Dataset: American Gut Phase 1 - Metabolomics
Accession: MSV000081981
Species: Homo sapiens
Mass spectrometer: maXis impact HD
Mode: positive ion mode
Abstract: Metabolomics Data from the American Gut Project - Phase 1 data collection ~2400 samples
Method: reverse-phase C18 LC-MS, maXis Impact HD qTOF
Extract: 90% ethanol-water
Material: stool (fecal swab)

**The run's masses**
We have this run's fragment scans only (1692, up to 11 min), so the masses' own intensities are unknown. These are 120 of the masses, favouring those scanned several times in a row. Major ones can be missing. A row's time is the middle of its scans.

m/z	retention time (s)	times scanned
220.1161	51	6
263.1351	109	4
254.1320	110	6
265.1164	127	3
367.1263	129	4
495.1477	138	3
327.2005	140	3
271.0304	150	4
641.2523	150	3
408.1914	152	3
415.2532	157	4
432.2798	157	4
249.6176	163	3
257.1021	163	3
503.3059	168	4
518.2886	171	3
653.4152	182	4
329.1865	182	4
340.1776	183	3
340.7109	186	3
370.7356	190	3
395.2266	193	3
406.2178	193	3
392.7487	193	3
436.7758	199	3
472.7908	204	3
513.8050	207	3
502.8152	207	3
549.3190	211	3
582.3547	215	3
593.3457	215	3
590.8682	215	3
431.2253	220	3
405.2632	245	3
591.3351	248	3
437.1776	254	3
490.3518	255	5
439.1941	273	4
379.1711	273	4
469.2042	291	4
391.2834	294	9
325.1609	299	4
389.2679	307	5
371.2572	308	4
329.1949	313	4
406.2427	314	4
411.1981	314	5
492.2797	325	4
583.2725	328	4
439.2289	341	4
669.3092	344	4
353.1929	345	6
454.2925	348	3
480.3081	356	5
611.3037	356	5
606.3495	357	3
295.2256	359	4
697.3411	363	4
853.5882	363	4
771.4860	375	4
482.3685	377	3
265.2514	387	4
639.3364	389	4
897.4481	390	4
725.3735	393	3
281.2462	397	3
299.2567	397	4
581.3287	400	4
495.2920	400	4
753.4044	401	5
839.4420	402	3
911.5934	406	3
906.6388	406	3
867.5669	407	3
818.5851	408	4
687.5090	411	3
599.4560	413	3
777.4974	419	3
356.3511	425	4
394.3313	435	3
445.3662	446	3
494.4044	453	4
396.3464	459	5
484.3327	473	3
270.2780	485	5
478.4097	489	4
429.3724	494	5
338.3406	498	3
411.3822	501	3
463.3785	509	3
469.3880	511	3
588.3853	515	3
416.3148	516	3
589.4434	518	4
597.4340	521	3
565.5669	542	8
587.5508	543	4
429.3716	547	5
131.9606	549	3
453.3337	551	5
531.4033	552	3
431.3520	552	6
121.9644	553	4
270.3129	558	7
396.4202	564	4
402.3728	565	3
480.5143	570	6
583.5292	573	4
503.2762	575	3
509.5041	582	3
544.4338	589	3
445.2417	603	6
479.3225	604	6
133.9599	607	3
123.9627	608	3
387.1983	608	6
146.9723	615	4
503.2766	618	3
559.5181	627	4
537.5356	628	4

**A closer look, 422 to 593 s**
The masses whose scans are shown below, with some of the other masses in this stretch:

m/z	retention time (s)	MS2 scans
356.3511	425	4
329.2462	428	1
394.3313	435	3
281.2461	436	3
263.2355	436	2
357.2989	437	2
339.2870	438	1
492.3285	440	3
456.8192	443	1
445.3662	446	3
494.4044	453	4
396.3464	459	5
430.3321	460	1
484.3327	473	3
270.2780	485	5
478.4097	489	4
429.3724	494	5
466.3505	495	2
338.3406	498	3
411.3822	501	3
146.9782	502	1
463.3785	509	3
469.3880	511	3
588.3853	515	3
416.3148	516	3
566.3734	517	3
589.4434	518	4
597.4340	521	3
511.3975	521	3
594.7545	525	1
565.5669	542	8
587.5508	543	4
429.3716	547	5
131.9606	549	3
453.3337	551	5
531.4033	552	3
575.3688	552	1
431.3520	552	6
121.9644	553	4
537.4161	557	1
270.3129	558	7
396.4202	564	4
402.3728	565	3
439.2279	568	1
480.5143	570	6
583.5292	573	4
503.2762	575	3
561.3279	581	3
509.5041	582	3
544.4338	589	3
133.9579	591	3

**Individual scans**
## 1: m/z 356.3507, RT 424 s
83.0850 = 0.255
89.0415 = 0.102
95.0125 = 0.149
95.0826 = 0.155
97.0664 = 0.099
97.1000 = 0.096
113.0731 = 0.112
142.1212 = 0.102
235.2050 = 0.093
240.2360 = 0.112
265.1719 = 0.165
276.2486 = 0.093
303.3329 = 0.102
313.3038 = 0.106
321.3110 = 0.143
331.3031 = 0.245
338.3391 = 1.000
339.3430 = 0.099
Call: The ion is C22H46NO2+. (p = 0.97).
Peak assignments:
- 83.0850: C6H11+
- 97.1000: C7H13+
- 142.1212: C8H16NO+
- 321.3110: C22H41O+ loss of H2O + NH3
- 338.3391: C22H44NO+ loss of H2O

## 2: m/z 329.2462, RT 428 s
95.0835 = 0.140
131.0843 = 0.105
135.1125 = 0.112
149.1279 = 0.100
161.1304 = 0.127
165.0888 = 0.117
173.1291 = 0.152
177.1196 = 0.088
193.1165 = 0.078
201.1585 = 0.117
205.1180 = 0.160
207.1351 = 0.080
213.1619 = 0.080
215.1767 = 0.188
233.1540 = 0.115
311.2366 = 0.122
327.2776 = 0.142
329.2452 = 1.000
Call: The ion is C22H33O2+.

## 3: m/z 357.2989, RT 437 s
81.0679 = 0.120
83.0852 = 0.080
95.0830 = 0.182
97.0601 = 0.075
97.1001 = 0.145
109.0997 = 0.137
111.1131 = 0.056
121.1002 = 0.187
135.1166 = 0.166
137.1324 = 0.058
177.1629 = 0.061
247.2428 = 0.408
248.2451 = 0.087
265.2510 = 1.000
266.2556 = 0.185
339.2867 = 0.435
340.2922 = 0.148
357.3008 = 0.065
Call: Ion C21H41O4+, likely [M+H]+ of C21H40O4; structure open. (p = 0.98).
Peak assignments:
- 83.0852: C6H11+
- 97.1001: C7H13+
- 109.0997: C8H13+
- 121.1002: C9H13+
- 135.1166: C10H15+
- 137.1324: C10H17+
- 177.1629: C13H21+
- 265.2510: C18H33O+ loss of C3H8O3
- 339.2867: C21H39O3+ loss of H2O
- 357.3008: C21H41O4+ precursor

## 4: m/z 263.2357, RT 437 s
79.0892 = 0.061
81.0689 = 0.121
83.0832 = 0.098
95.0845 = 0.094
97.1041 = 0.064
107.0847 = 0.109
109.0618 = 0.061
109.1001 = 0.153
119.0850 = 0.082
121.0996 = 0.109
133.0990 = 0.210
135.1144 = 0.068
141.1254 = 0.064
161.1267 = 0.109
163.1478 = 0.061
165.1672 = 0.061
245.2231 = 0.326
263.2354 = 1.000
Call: The ion is C18H31O+. (p = 1.00).
Peak assignments:
- 81.0689: C6H9+ loss of C12H22O
- 95.0845: C7H11+ loss of C11H20O
- 107.0847: C8H11+ loss of C10H20O
- 109.1001: C8H13+ loss of C10H18O
- 119.0850: C9H11+ loss of C9H20O
- 121.0996: C9H13+ loss of C9H18O
- 133.0990: C10H13+ loss of C8H18O
- 135.1144: C10H15+ loss of C8H16O
- 141.1254: C9H17O+ loss of C9H14
- 163.1478: C12H19+ loss of C6H12O
- 245.2231: C18H29+ loss of H2O
- 263.2354: C18H31O+ precursor

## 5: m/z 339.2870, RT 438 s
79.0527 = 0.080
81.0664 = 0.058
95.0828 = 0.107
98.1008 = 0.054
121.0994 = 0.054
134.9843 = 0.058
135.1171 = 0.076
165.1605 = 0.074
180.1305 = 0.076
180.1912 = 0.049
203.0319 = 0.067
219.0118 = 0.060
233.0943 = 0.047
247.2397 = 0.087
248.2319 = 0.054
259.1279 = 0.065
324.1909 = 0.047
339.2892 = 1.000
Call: The ion is C21H39O3+. A better scan would help confirm this.

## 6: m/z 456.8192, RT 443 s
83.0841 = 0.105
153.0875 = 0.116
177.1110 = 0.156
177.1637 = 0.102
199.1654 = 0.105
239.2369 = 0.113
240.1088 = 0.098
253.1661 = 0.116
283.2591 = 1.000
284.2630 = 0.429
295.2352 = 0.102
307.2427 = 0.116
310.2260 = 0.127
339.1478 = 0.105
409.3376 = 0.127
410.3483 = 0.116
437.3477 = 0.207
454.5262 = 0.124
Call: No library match. No confident formula. Fragments with one fitting formula: 83.0841 C6H11+.

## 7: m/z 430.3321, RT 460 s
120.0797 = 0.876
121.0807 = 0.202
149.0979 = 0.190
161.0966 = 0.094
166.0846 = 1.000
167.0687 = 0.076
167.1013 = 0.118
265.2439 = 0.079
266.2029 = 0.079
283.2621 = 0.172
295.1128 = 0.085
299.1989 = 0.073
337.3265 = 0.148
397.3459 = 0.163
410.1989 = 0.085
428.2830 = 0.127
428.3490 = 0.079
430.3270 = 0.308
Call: The ion is C27H44NO3+. (p = 0.98).
Peak assignments:
- 120.0797: C8H10N+
- 166.0846: C9H12NO2+
- 167.0687: C9H11O3+
- 283.2621: C18H35O2+ loss of C9H9NO
- 299.1989: C20H27O2+ loss of C7H17NO
- 430.3270: C27H44NO3+ precursor

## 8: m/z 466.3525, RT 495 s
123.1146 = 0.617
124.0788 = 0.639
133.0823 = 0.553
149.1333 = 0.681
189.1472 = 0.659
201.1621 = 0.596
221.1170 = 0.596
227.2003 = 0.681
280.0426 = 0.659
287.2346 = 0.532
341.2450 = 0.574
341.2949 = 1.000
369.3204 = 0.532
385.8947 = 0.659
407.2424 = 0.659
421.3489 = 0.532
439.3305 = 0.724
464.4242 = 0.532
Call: Best ion formula, uncertain: C27H48NO5+. A better scan would help confirm this.

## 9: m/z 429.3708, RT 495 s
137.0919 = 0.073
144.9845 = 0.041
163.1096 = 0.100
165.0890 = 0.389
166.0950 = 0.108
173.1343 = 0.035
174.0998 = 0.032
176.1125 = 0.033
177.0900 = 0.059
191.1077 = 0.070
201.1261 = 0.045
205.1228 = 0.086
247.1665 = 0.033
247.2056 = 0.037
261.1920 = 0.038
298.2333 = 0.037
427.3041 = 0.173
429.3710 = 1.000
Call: The ion is C29H49O2+. (p = 0.98).
Peak assignments:
- 163.1096: C11H15O+
- 165.0890: C10H13O2+
- 177.0900: C11H13O2+
- 201.1261: C14H17O+
- 247.1665: C16H23O2+ loss of C13H26
- 429.3710: C29H49O2+ precursor

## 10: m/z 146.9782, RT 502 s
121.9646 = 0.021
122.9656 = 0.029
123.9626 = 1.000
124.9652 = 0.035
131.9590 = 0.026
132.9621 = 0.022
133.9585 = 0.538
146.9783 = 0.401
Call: Likely inorganic or metal-containing ion. (p = 0.80)

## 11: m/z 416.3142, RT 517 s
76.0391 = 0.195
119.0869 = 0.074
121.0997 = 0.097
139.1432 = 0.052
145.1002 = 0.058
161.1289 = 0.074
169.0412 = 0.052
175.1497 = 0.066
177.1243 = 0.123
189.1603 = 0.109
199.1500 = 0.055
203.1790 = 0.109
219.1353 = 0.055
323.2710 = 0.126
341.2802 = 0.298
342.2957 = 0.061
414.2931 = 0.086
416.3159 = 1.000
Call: The ion is C26H42NO3+. (p = 0.98).
Peak assignments:
- 76.0391: C2H6NO2+
- 121.0997: C9H13+
- 145.1002: C11H13+
- 203.1790: C15H23+
- 219.1353: C14H19O2+ loss of C12H23NO
- 323.2710: C24H35+ loss of C2H7NO3
- 341.2802: C24H37O+ loss of C2H5NO2
- 416.3159: C26H42NO3+ precursor

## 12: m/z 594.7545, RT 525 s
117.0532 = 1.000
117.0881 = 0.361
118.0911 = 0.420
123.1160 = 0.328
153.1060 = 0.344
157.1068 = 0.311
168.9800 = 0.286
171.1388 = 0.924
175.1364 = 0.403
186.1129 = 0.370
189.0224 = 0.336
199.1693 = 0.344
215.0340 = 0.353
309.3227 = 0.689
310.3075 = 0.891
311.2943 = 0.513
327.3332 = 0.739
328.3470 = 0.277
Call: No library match. No confident formula. Fragments with one fitting formula: 123.1160 C9H15+, 117.0532 C5H9O3+.

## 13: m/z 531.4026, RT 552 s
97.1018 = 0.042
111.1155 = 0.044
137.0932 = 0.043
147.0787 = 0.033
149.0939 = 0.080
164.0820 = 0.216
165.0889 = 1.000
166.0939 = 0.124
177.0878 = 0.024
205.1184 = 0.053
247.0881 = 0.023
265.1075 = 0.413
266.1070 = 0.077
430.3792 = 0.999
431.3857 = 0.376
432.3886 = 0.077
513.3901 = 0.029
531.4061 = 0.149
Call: [M+H]+ of C33H54O5: vitamin e succinate, Cc1c(C)c2c(c(C)c1OC(=O)CCC(=O)O)CCC(C)(CCCC(C)CCCC(C)CCCC(C)C)O2, or an isomer much like it. (p = 0.91).
Peak assignments:
- 111.1155: C8H15+
- 149.0939: C10H13O+
- 164.0820: C10H12O2+•
- 165.0889: C10H13O2+
- 430.3792: C29H50O2+•
- 431.3857: C29H51O2+ loss of C4H4O3
- 531.4061: C33H55O5+ precursor

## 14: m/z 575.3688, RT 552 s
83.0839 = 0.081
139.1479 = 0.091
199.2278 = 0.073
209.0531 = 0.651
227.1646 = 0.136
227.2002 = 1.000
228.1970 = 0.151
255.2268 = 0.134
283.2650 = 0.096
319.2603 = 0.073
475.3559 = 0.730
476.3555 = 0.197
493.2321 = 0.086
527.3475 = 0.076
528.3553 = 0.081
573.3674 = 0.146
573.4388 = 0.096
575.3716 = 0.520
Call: Comes out with scan 13, and the two masses fit one molecule, C33H54O5, as [M+H]+ there and [M+2Na-H]+ here. Without that clue: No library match. No confident formula. Fragments with one fitting formula: 139.1479 C10H19+, 83.0839 C6H11+.

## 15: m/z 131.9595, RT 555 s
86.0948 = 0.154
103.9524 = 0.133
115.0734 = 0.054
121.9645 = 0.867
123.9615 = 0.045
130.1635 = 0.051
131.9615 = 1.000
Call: Likely inorganic or metal-containing ion. (p = 0.80)

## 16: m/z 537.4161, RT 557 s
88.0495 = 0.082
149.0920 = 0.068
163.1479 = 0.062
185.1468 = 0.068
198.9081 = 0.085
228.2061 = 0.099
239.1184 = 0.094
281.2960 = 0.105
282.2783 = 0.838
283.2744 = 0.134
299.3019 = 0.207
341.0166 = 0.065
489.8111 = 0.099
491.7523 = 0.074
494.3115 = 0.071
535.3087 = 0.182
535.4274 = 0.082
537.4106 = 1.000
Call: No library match. No confident formula. Fragments with one fitting formula: 163.1479 C12H19+.

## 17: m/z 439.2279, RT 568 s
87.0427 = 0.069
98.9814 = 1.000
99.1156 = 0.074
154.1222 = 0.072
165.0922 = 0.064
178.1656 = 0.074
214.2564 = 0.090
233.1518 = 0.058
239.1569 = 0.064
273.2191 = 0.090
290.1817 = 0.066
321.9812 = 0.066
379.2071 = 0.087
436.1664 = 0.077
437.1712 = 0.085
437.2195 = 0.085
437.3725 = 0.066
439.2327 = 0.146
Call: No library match. No confident formula. Fragments with one fitting formula: 154.1222 C9H16NO+, 99.1156 C7H15+, 87.0427 C4H7O2+.

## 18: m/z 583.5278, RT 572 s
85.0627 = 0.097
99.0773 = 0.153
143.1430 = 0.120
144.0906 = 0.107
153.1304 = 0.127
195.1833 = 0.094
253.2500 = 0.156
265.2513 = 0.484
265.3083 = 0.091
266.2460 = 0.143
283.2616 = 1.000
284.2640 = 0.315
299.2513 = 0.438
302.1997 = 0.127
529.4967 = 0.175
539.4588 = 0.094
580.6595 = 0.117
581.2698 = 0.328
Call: The ion is C36H71O5+. (p = 0.92).
Peak assignments:
- 143.1430: C9H19O+
- 253.2500: C17H33O+
- 265.2513: C18H33O+
- 283.2616: C18H35O2+
- 529.4967: C36H65O2+ loss of 3 H2O
- 539.4588: C33H63O5+ loss of C3H8
Chance of each structure for C36H70O5 [M+H]+:
- 12-(12-hydroxyoctadecanoyloxy)octadecanoic acid, CCCCCCC(O)CCCCCCCCCCC(=O)OC(CCCCCC)CCCCCCCCCCC(=O)O: 8%
- 12-(7-hydroxyoctadecanoyloxy)octadecanoic acid, CCCCCCCCCCCC(O)CCCCCC(=O)OC(CCCCCC)CCCCCCCCCCC(=O)O: 4%
- 2-(2-hexadecanoyloxyethoxy)ethyl hexadecanoate, CCCCCCCCCCCCCCCC(=O)OCCOCCOC(=O)CCCCCCCCCCCCCCC: 3%
- other: 85%

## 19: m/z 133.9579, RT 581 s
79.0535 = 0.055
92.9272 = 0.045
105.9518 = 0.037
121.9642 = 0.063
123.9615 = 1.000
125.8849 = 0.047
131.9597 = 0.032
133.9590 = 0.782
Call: Likely inorganic or metal-containing ion. (p = 0.80)

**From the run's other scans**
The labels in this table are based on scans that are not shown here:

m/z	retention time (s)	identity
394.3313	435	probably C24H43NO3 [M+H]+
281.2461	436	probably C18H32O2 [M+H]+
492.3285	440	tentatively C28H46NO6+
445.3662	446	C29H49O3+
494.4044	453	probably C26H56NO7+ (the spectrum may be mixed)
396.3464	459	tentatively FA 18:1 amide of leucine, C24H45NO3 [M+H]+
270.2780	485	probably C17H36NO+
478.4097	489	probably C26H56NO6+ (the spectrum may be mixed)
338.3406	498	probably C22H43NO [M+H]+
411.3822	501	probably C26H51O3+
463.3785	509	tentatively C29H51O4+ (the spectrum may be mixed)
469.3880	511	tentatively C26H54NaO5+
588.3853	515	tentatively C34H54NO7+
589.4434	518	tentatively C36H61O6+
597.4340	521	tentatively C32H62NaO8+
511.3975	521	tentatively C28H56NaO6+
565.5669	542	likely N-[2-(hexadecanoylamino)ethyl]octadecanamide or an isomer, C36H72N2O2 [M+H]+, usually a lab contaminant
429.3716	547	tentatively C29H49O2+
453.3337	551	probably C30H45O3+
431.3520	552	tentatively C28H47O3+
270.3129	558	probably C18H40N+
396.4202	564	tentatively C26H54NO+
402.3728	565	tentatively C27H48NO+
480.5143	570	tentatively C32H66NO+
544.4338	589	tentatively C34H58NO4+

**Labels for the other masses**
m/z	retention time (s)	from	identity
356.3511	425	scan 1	C22H46NO2+
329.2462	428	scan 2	probably C22H33O2+
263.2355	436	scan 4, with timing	probably [M+H-H2O]+ of the molecule that gives 281.2461 (C18H32O2)
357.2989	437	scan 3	probably C21H40O4 [M+H]+
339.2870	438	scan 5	probably C21H39O3+
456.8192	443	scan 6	unknown
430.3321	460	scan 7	C27H44NO3+
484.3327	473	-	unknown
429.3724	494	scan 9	C29H49O2+
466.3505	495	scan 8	tentatively C27H48NO5+
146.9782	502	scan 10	probably an inorganic or metal-containing ion
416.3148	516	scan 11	C26H42NO3+
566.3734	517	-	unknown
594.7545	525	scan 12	unknown
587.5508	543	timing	probably [M+Na]+ of the molecule that gives 565.5669 (likely N-[2-(hexadecanoylamino)ethyl]octadecanamide or an isomer), usually a lab contaminant
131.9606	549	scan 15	probably an inorganic or metal-containing ion
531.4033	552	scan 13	vitamin e succinate or an isomer, C33H54O5 [M+H]+
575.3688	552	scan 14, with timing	probably [M+2Na-H]+ of the molecule that gives 531.4033 (vitamin e succinate or an isomer)
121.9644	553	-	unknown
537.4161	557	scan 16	unknown
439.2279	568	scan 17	unknown
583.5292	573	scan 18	C36H71O5+
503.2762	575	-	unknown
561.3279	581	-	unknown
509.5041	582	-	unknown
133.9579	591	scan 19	probably an inorganic or metal-containing ion

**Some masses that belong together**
- At 436 s, 2 masses probably come from one molecule, C18H32O2: 281.2461 [M+H]+ and 263.2355 [M+H-H2O]+.
- At 542 s, 2 masses probably come from one molecule, likely N-[2-(hexadecanoylamino)ethyl]octadecanamide or an isomer (C36H72N2O2), usually a lab contaminant: 565.5669 [M+H]+ and 587.5508 [M+Na]+.
- At 552 s, 2 masses probably come from one molecule, vitamin e succinate or an isomer (C33H54O5): 531.4033 [M+H]+ and 575.3688 [M+2Na-H]+.